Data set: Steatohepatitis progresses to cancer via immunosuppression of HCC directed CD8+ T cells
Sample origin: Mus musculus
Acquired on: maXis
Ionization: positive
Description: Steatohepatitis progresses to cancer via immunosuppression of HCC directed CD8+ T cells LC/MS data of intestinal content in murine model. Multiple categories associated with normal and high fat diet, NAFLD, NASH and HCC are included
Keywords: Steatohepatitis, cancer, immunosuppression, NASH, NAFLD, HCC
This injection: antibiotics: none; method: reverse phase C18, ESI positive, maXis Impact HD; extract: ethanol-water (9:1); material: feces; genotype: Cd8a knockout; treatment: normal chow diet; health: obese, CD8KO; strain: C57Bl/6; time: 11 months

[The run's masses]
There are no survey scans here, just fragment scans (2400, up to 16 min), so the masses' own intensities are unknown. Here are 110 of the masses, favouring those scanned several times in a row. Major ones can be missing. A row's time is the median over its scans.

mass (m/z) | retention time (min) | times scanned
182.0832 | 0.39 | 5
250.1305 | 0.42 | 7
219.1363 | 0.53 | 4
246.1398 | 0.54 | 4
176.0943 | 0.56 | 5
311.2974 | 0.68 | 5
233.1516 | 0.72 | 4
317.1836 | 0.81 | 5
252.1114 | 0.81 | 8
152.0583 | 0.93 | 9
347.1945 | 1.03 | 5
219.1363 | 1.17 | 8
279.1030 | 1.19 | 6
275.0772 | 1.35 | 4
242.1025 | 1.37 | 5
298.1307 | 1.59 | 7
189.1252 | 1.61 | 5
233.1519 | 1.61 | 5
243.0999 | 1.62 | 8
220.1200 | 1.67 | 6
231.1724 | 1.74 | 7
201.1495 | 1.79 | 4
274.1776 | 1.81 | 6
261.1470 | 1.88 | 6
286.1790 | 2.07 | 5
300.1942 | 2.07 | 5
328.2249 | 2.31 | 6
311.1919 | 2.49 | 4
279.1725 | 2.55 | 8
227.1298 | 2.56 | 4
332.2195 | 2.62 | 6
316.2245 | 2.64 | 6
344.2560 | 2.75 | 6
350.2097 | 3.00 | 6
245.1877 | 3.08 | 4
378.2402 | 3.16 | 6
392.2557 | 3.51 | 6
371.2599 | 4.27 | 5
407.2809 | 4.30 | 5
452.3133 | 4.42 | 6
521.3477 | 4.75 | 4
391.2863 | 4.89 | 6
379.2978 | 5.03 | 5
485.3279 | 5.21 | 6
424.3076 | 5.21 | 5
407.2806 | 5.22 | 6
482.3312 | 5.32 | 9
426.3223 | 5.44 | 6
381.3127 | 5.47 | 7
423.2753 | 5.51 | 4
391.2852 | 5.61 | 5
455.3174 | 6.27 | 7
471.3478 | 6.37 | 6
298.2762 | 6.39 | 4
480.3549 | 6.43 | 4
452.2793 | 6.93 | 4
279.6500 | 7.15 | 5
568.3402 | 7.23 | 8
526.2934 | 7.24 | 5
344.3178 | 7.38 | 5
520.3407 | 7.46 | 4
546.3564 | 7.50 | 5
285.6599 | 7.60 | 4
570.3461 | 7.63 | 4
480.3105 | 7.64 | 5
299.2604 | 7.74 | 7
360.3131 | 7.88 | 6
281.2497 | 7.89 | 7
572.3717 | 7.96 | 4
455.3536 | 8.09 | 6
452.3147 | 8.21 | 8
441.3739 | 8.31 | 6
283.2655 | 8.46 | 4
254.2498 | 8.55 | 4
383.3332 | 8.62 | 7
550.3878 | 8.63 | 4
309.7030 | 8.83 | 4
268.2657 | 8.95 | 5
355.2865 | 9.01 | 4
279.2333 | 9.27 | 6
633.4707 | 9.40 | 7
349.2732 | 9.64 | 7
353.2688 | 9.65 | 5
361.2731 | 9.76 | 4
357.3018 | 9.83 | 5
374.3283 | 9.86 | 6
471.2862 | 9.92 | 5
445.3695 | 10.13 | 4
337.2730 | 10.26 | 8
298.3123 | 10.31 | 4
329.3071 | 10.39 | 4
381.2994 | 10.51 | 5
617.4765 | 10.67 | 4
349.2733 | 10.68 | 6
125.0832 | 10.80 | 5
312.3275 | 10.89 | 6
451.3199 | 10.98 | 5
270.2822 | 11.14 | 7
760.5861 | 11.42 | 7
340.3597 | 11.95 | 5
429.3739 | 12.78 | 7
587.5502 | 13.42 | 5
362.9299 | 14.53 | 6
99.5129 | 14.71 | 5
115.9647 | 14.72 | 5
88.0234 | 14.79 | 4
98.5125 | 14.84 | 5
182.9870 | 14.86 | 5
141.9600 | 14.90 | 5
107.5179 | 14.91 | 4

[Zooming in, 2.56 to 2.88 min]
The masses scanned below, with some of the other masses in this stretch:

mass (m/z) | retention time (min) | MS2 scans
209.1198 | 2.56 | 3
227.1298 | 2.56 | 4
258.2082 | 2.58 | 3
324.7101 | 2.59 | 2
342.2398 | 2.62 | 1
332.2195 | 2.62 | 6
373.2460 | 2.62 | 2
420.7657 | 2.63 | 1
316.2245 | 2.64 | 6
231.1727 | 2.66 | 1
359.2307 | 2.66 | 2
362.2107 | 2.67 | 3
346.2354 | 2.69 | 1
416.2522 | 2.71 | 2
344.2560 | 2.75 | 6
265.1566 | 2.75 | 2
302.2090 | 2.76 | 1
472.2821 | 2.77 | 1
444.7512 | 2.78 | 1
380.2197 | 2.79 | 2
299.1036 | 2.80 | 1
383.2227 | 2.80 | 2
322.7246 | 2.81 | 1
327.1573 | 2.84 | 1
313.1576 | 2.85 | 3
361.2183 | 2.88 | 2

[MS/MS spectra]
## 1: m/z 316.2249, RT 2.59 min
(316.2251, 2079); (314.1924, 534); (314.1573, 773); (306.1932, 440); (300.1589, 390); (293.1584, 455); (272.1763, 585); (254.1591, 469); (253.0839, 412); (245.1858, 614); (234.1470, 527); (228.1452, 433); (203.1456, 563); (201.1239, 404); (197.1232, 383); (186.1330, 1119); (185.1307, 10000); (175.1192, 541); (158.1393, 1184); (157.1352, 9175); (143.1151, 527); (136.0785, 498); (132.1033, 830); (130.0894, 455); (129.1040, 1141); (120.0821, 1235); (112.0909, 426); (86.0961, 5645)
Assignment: Ion C15H30N3O4+, likely [M+H]+ of C15H29N3O4; structure open. Confidence 0.96.
Peak assignments:
86.0961 C5H12N+
120.0821 C8H10N+
129.1040 C6H13N2O+
132.1033 C6H14NO2+
157.1352 C8H17N2O+
185.1307 C9H17N2O2+
201.1239 C9H17N2O3+
203.1456 C14H19O+
234.1470 C9H20N3O4+ loss of C6H10
245.1858 C12H25N2O3+ loss of C3H5NO
316.2251 C15H30N3O4+ (precursor)

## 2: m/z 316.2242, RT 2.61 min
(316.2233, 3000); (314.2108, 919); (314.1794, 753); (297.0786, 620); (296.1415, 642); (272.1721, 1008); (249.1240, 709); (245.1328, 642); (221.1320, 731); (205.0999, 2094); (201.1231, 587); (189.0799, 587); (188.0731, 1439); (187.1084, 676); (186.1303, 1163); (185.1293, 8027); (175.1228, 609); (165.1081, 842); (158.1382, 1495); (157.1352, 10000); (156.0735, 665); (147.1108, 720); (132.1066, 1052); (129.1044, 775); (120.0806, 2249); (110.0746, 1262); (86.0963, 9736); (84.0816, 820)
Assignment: Ion C15H30N3O4+, likely [M+H]+ of C15H29N3O4; structure open. Confidence 0.96.
Peak assignments:
84.0816 C5H10N+
86.0963 C5H12N+
120.0806 C8H10N+
129.1044 C6H13N2O+
157.1352 C8H17N2O+
185.1293 C9H17N2O2+
187.1084 C8H15N2O3+
201.1231 C9H17N2O3+
221.1320 C12H17N2O2+
316.2233 C15H30N3O4+ (precursor)

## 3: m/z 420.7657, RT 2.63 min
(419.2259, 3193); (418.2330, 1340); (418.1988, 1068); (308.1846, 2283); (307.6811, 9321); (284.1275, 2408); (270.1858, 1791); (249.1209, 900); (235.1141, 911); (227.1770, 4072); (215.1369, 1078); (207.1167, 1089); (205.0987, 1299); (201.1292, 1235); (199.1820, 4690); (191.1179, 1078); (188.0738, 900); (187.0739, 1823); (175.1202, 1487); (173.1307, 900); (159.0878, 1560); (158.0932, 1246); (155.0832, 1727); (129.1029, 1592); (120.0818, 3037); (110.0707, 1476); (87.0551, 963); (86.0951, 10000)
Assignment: By mass alone: 87.0551 C3H7N2O+, 86.0951 C5H12N+. Commonly read as 86.0951 (leucine or isoleucine immonium), though other structures fit. No confident formula. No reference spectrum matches.

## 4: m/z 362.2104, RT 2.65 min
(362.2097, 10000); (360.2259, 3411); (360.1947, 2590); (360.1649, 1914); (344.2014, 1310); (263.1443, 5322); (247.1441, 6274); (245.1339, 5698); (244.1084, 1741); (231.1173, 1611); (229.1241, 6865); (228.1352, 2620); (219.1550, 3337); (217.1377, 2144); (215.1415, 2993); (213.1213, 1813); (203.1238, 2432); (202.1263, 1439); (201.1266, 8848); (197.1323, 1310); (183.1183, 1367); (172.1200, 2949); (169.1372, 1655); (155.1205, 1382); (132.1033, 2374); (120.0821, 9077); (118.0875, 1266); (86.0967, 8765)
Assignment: Ion C19H28N3O4+, likely [M+H]+ of C19H27N3O4; structure open. A better scan would help confirm this. Confidence 0.91.
Peak assignments:
86.0967 C5H12N+
118.0875 C5H12NO2+
120.0821 C8H10N+
132.1033 C6H14NO2+
155.1205 C8H15N2O+
183.1183 C14H15+
197.1323 C15H17+
215.1415 C10H19N2O3+
228.1352 C10H18N3O3+
229.1241 C15H17O2+
231.1173 C18H15+
244.1084 C13H14N3O2+
247.1441 C14H19N2O2+
344.2014 C19H26N3O3+ loss of H2O
362.2097 C19H28N3O4+ (precursor)

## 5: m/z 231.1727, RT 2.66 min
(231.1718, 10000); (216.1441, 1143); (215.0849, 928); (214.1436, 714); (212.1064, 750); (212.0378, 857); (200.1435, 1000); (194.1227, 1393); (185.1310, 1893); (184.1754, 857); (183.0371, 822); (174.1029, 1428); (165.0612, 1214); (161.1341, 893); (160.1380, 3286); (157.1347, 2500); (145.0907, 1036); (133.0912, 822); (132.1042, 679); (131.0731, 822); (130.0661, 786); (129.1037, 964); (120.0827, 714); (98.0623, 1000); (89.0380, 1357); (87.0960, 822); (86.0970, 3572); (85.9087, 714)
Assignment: Best ion formula, uncertain: C11H23N2O3+. Confidence 0.57.
Peak assignments:
86.0970 C5H12N+
89.0380 C7H5+
98.0623 C5H8NO+
120.0827 C8H10N+
129.1037 C6H13N2O+
132.1042 C6H14NO2+ loss of C5H9NO
157.1347 C8H17N2O+ loss of C3H6O2
185.1310 C9H17N2O2+ loss of C2H6O
214.1436 C11H20NO3+ loss of NH3
231.1718 C11H23N2O3+ (precursor)

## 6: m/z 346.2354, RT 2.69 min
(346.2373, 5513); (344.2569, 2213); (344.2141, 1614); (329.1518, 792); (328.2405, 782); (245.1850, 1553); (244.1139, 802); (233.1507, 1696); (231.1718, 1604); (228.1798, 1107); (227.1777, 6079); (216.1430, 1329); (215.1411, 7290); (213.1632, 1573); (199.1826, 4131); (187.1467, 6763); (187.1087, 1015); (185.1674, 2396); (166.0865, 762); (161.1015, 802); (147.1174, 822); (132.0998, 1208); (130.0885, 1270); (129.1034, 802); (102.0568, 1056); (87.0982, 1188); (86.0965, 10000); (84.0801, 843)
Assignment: [M+H]+ of C16H31N3O5; a weak lead is Ile-Thr-Leu, CCC(C)C(N)C(=O)NC(C(=O)NC(CC(C)C)C(=O)O)C(C)O or something close to it. Confidence 0.50.
Peak assignments:
84.0801 C5H10N+
86.0965 C5H12N+
102.0568 C4H8NO2+
129.1034 C6H13N2O+
130.0885 C6H12NO2+
147.1174 C11H15+
166.0865 C9H12NO2+
185.1674 C10H21N2O+
187.1087 C8H15N2O3+
187.1467 C9H19N2O2+
199.1826 C11H23N2O+
213.1632 C11H21N2O2+
215.1411 C10H19N2O3+
227.1777 C12H23N2O2+
231.1718 C11H23N2O3+
233.1507 C10H21N2O4+
245.1850 C12H25N2O3+
346.2373 C16H32N3O5+ (precursor)

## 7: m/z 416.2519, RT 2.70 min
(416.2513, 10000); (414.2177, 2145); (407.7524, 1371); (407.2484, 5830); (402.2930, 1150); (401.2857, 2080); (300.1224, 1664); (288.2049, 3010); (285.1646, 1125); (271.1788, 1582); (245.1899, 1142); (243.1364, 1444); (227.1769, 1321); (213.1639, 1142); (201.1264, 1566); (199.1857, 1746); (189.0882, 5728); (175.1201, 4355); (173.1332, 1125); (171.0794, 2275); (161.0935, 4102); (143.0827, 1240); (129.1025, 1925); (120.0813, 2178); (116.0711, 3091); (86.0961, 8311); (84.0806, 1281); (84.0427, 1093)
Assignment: By mass alone: 116.0711 C5H10NO2+, 86.0961 C5H12N+, 84.0806 C5H10N+. Commonly read as 86.0961 (leucine or isoleucine immonium), 84.0806 (lysine or pipecolate immonium), though other structures fit. No confident formula. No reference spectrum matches.

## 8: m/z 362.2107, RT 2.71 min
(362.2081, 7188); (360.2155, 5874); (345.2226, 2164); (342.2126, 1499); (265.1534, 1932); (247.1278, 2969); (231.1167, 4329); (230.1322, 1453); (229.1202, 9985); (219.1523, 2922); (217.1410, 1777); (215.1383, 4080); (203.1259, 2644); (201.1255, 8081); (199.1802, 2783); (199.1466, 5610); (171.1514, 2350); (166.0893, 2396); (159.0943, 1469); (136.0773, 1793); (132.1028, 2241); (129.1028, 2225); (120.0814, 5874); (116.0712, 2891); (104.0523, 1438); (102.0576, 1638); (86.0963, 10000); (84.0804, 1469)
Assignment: Ion C19H28N3O4+, likely [M+H]+ of C19H27N3O4; structure open. A better scan would help confirm this. Confidence 0.91.
Peak assignments:
84.0804 C5H10N+
86.0963 C5H12N+
116.0712 C5H10NO2+
120.0814 C8H10N+
129.1028 C6H13N2O+
132.1028 C6H14NO2+
136.0773 C8H10NO+
159.0943 C10H11N2+
171.1514 C9H19N2O+
199.1466 C10H19N2O2+
199.1802 C11H23N2O+
201.1255 C9H17N2O3+
215.1383 C10H19N2O3+
219.1523 C13H19N2O+
229.1202 C10H17N2O4+
230.1322 C13H16N3O+
265.1534 C14H21N2O3+ loss of C5H7NO
362.2081 C19H28N3O4+ (precursor)

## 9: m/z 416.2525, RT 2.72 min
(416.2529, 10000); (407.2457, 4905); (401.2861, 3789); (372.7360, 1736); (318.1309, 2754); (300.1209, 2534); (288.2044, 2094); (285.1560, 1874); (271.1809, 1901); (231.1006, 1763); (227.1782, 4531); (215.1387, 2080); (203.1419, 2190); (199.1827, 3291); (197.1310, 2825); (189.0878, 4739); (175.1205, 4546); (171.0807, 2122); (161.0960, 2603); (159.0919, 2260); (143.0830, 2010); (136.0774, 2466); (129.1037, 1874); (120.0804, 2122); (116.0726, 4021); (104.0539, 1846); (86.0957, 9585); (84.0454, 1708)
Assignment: By mass alone: 116.0726 C5H10NO2+, 86.0957 C5H12N+, 84.0454 C4H6NO+. Commonly read as 86.0957 (leucine or isoleucine immonium), 84.0454 (glutamate or glutamine fragment), though other structures fit. No confident formula. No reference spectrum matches.

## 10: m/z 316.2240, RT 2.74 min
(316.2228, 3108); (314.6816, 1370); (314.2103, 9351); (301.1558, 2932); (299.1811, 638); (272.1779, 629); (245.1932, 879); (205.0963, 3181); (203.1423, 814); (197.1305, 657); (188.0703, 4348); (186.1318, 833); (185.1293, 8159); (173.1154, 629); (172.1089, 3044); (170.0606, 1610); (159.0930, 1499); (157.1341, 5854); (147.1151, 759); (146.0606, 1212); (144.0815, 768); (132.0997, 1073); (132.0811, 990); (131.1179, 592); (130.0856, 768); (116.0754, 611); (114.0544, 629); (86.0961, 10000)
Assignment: Ion C15H30N3O4+, likely [M+H]+ of C15H29N3O4; structure open. A better scan would help confirm this. Confidence 0.71.
Candidates for C15H29N3O4 [M+H]+, with the chance of each:
0.12 Leu-Ala-Leu, CC(C)CC(N)C(=O)NC(C)C(=O)NC(CC(C)C)C(=O)O
0.06 Ala-Ile-Ile, CCC(C)C(NC(=O)C(NC(=O)C(C)N)C(C)CC)C(=O)O
0.05 Ala-Leu-Leu, CC(C)CC(NC(=O)C(CC(C)C)NC(=O)C(C)N)C(=O)O
0.04 Ile-Ala-Ile, CCC(C)C(N)C(=O)NC(C)C(=O)NC(C(=O)O)C(C)CC
0.04 Ala-Ile-Leu, CCC(C)C(NC(=O)C(C)N)C(=O)NC(CC(C)C)C(=O)O
0.69 other
Peak assignments:
86.0961 C5H12N+
114.0544 C5H8NO2+
130.0856 C6H12NO2+
131.1179 C6H15N2O+
132.0811 C9H10N+
144.0815 C10H10N+
146.0606 C9H8NO+
147.1151 C6H15N2O2+
157.1341 C8H17N2O+
159.0930 C10H11N2+
170.0606 C11H8NO+
172.1089 C7H14N3O2+
185.1293 C9H17N2O2+
197.1305 C10H17N2O2+
316.2228 C15H30N3O4+ (precursor)

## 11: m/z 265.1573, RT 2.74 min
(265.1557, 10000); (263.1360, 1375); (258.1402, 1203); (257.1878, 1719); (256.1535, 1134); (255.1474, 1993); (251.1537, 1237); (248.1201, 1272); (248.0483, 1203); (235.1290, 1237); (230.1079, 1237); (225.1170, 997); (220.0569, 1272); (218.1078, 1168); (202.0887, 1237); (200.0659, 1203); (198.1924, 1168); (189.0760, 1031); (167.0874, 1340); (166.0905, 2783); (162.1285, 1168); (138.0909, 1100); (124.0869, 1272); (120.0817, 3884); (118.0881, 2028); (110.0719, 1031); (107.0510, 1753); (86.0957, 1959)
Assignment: Best ion formula, uncertain: C14H21N2O3+. A better scan would help confirm this.

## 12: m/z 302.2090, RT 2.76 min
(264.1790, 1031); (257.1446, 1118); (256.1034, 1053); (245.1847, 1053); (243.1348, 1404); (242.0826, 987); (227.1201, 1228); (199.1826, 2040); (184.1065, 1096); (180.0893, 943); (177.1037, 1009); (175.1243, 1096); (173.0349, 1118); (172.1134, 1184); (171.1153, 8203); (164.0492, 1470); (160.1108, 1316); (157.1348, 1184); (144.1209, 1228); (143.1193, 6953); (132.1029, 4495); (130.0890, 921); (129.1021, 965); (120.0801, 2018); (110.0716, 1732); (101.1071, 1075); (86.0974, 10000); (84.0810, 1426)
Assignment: Best ion formula, uncertain: C14H28N3O4+. Confidence 0.57.
Candidates for C14H27N3O4 [M+H]+, with the chance of each:
0.10 Gly-Ile-Leu, CCC(C)C(NC(=O)CN)C(=O)NC(CC(C)C)C(=O)O
0.09 Gly-Leu-Leu, CC(C)CC(NC(=O)C(CC(C)C)NC(=O)CN)C(=O)O
0.09 Gly-Leu-Ile, CCC(C)C(NC(=O)C(CC(C)C)NC(=O)CN)C(=O)O
0.09 Gly-Ile-Ile, CCC(C)C(NC(=O)C(NC(=O)CN)C(C)CC)C(=O)O
0.04 CC(C)CC(N)C(=O)NCC(=O)NC(CC(C)C)C(=O)O
0.59 other
Peak assignments:
84.0810 C5H10N+
86.0974 C5H12N+
101.1071 C5H13N2+
110.0716 C5H8N3+
120.0801 C8H10N+
129.1021 C6H13N2O+
132.1029 C6H14NO2+
143.1193 C7H15N2O+
157.1348 C8H17N2O+
171.1153 C8H15N2O2+
172.1134 C12H14N+
175.1243 C11H15N2+
199.1826 C11H23N2O+
243.1348 C11H19N2O4+ loss of C3H9N
245.1847 C12H25N2O3+ loss of C2H3NO

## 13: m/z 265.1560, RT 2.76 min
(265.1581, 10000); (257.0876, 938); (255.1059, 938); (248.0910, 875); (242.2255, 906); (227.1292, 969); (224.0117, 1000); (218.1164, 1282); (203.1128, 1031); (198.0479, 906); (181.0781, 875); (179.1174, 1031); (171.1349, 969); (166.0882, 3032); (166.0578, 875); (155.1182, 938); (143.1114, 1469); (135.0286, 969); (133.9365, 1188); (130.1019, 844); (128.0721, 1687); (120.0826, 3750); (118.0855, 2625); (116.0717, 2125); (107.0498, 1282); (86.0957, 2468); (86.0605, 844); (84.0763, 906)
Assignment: Ion C14H21N2O3+, likely [M+H]+ of C14H20N2O3; structure open. A better scan would help confirm this. Confidence 0.77.
Candidates for C14H20N2O3 [M+H]+, with the chance of each:
0.15 2-(5-aminopentanoylamino)-3-phenylpropanoic acid, NCCCCC(=O)NC(Cc1ccccc1)C(=O)O
0.07 2-(4-aminopentanoylamino)-3-phenylpropanoic acid, CC(N)CCC(=O)NC(Cc1ccccc1)C(=O)O
0.78 other
Peak assignments:
86.0605 C4H8NO+
86.0957 C5H12N+
107.0498 C7H7O+
116.0717 C5H10NO2+
118.0855 C5H12NO2+
120.0826 C8H10N+
128.0721 C6H10NO2+
155.1182 C8H15N2O+
166.0882 C9H12NO2+ loss of C5H9NO
179.1174 C10H15N2O+ loss of C4H6O2
181.0781 C12H9N2+
218.1164 C13H16NO2+ loss of CH5NO
265.1581 C14H21N2O3+ (precursor)

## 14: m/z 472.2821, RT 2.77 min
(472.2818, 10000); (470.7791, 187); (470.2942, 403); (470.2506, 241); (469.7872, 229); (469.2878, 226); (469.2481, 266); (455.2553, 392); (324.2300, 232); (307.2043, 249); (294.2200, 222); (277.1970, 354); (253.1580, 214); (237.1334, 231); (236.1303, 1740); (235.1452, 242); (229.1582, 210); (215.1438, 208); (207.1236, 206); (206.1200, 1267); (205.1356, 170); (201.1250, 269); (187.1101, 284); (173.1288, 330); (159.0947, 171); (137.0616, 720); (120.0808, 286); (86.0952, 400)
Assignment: Losses from the precursor: NH3 to 455.2553. By mass alone: 86.0952 C5H12N+. Commonly read as 86.0952 (leucine or isoleucine immonium), though other structures fit. Tentative formulas, best first: C26H38N3O5+, score 0.45. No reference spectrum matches.

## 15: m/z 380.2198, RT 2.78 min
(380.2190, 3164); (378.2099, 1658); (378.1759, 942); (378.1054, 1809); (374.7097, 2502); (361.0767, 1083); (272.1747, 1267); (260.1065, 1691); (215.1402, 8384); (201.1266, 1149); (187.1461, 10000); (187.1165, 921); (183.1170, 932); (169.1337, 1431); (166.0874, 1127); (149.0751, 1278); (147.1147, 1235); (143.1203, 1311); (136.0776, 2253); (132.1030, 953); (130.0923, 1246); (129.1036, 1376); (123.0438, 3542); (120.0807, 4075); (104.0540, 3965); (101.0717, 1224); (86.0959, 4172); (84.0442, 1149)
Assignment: Ion C19H30N3O5+, likely [M+H]+ of C19H29N3O5; structure open. A better scan would help confirm this. Confidence 0.77.
Candidates for C19H29N3O5 [M+H]+, with the chance of each:
0.16 Thr-Leu-Phe, CC(C)CC(NC(=O)C(N)C(C)O)C(=O)NC(Cc1ccccc1)C(=O)O
0.15 Thr-Ile-Phe, CCC(C)C(NC(=O)C(N)C(C)O)C(=O)NC(Cc1ccccc1)C(=O)O
0.03 Leu-Thr-Phe, CC(C)CC(N)C(=O)NC(C(=O)NC(Cc1ccccc1)C(=O)O)C(C)O
0.66 other
Peak assignments:
84.0442 C4H6NO+
86.0959 C5H12N+
101.0717 C4H9N2O+
120.0807 C8H10N+
123.0438 C7H7O2+
129.1036 C6H13N2O+
132.1030 C6H14NO2+
136.0776 C8H10NO+
143.1203 C7H15N2O+
147.1147 C6H15N2O2+
166.0874 C9H12NO2+
169.1337 C9H17N2O+
183.1170 C14H15+
187.1461 C9H19N2O2+
215.1402 C10H19N2O3+
380.2190 C19H30N3O5+ (precursor)

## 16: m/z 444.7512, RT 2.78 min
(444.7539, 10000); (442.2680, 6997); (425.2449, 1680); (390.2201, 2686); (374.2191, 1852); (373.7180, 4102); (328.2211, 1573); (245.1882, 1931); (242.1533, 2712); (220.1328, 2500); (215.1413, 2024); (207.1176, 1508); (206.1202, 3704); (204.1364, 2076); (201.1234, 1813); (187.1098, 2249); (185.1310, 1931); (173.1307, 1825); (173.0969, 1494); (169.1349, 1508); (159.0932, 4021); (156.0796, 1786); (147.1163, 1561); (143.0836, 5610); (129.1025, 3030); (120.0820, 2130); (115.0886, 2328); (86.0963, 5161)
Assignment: By mass alone: 120.0820 C8H10N+, 115.0886 C5H11N2O+, 86.0963 C5H12N+. Commonly read as 120.0820 (phenylalanine immonium), 86.0963 (leucine or isoleucine immonium), though other structures fit. No confident formula. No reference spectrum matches.

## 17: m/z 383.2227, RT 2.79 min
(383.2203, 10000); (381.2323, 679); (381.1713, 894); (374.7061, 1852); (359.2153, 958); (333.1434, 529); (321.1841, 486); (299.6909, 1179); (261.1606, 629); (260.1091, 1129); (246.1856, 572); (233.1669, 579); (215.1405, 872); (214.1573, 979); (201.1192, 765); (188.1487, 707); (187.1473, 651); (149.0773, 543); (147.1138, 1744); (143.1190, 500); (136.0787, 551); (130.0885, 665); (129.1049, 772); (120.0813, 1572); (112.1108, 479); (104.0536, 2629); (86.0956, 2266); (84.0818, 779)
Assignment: By mass alone: 129.1049 C6H13N2O+, 86.0956 C5H12N+, 84.0818 C5H10N+. Commonly read as 86.0956 (leucine or isoleucine immonium), 84.0818 (lysine or pipecolate immonium), though other structures fit. No confident formula. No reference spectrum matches.

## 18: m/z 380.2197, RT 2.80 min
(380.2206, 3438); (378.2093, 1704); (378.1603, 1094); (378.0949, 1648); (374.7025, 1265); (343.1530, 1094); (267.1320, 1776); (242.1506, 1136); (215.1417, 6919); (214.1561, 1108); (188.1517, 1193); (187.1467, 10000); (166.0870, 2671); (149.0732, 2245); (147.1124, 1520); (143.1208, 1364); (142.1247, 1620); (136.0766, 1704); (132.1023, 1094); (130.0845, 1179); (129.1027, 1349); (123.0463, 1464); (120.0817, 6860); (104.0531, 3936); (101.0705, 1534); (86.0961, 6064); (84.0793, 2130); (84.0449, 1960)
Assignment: Ion C19H30N3O5+, likely [M+H]+ of C19H29N3O5; structure open. Confidence 0.74.
Candidates for C19H29N3O5 [M+H]+, with the chance of each:
0.14 Thr-Ile-Phe, CCC(C)C(NC(=O)C(N)C(C)O)C(=O)NC(Cc1ccccc1)C(=O)O
0.13 Thr-Leu-Phe, CC(C)CC(NC(=O)C(N)C(C)O)C(=O)NC(Cc1ccccc1)C(=O)O
0.07 Ile-Thr-Phe, CCC(C)C(N)C(=O)NC(C(=O)NC(Cc1ccccc1)C(=O)O)C(C)O
0.05 Leu-Thr-Phe, CC(C)CC(N)C(=O)NC(C(=O)NC(Cc1ccccc1)C(=O)O)C(C)O
0.05 CCC(C)C(NC(=O)C(O)CCN)C(=O)NC(Cc1ccccc1)C(=O)O
0.56 other
Peak assignments:
84.0449 C4H6NO+
86.0961 C5H12N+
101.0705 C4H9N2O+
120.0817 C8H10N+
123.0463 C7H7O2+
129.1027 C6H13N2O+
132.1023 C6H14NO2+
136.0766 C8H10NO+
142.1247 C8H16NO+
147.1124 C6H15N2O2+
149.0732 C8H9N2O+
166.0870 C9H12NO2+
187.1467 C9H19N2O2+
214.1561 C10H20N3O2+
215.1417 C10H19N2O3+
242.1506 C11H20N3O3+
380.2206 C19H30N3O5+ (precursor)

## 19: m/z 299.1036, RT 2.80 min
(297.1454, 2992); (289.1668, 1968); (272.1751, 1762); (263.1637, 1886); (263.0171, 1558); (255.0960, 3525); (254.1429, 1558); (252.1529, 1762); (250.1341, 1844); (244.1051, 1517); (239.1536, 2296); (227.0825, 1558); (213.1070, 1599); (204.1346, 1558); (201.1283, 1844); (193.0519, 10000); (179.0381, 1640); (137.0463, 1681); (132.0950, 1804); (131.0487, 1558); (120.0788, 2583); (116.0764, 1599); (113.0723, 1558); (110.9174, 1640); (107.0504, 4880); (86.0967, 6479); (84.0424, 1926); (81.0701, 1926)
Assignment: Losses from the precursor: H3PO4 to 201.1283. By mass alone: 113.0723 C5H9N2O+, 86.0967 C5H12N+. Commonly read as 86.0967 (leucine or isoleucine immonium), though other structures fit. No confident formula. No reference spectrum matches.

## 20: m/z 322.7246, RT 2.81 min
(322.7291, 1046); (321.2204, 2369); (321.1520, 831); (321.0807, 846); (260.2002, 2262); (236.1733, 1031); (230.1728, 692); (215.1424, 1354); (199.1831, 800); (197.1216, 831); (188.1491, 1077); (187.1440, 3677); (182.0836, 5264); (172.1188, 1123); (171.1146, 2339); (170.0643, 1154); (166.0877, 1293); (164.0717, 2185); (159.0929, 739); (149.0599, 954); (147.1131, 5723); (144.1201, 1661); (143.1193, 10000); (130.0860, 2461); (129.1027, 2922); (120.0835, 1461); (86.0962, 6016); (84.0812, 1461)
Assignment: By mass alone: 86.0962 C5H12N+, 84.0812 C5H10N+. Commonly read as 86.0962 (leucine or isoleucine immonium), though other structures fit. No confident formula. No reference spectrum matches.

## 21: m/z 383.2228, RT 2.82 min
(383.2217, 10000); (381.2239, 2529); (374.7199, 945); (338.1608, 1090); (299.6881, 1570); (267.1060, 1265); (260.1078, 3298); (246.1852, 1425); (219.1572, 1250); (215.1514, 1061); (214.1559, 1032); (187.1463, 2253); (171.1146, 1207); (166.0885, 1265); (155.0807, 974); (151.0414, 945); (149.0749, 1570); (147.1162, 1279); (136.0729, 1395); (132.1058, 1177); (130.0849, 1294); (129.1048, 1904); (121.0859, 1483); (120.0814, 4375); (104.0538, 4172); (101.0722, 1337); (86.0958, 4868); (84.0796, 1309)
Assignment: By mass alone: 129.1048 C6H13N2O+, 101.0722 C4H9N2O+, 86.0958 C5H12N+, 84.0796 C5H10N+. Commonly read as 86.0958 (leucine or isoleucine immonium), 84.0796 (lysine or pipecolate immonium), though other structures fit. No confident formula. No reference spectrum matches.

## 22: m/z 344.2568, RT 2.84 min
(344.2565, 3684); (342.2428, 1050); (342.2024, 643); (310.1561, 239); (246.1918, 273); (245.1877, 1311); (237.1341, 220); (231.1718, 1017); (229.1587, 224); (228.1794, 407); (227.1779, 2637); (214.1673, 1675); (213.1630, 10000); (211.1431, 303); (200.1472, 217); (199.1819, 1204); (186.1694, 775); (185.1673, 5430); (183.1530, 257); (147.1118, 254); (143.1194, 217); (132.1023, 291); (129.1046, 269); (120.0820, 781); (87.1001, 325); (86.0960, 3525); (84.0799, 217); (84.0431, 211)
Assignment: [M+H]+ of C17H33N3O4; a weak lead is Ile-Val-Leu, CCC(C)C(N)C(=O)NC(C(=O)NC(CC(C)C)C(=O)O)C(C)C or something close to it. Confidence 0.51.
Peak assignments:
86.0960 C5H12N+
120.0820 C8H10N+
185.1673 C10H21N2O+
199.1819 C11H23N2O+
227.1779 C12H23N2O2+
231.1718 C11H23N2O3+
245.1877 C12H25N2O3+ loss of C5H9NO
344.2565 C17H34N3O4+ (precursor)

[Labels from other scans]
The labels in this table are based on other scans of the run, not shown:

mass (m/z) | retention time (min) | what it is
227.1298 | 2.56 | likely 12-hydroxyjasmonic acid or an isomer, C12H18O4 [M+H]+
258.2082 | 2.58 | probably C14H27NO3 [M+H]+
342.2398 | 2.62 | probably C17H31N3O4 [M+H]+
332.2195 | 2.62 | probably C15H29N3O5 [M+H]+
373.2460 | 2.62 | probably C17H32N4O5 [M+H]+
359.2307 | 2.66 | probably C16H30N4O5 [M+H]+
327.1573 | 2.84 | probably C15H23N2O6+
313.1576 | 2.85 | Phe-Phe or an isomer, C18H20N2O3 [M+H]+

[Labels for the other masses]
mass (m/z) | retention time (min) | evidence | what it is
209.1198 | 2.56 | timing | probably [M+H-H2O]+ of the molecule that gives 227.1298 (likely 12-hydroxyjasmonic acid or an isomer)
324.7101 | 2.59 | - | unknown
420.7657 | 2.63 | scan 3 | unknown
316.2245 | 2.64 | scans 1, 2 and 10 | probably C15H29N3O4 [M+H]+
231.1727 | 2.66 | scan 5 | tentatively C11H23N2O3+
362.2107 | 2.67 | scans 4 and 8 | probably C19H27N3O4 [M+H]+
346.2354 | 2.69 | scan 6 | tentatively Ile-Thr-Leu or an isomer, C16H31N3O5 [M+H]+
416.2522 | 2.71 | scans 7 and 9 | unknown
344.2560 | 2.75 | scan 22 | tentatively Ile-Val-Leu or an isomer, C17H33N3O4 [M+H]+
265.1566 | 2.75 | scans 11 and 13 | probably C14H20N2O3 [M+H]+
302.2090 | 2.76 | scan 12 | tentatively C14H28N3O4+
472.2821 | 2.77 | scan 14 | unknown
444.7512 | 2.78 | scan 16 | unknown
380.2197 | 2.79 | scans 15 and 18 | probably C19H29N3O5 [M+H]+
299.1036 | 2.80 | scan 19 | unknown
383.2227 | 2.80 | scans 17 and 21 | unknown
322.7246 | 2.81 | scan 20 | unknown
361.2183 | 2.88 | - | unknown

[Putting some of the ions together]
- At 2.56 min, 2 masses probably come from one molecule, likely 12-hydroxyjasmonic acid or an isomer (C12H18O4): 227.1298 [M+H]+ and 209.1198 [M+H-H2O]+.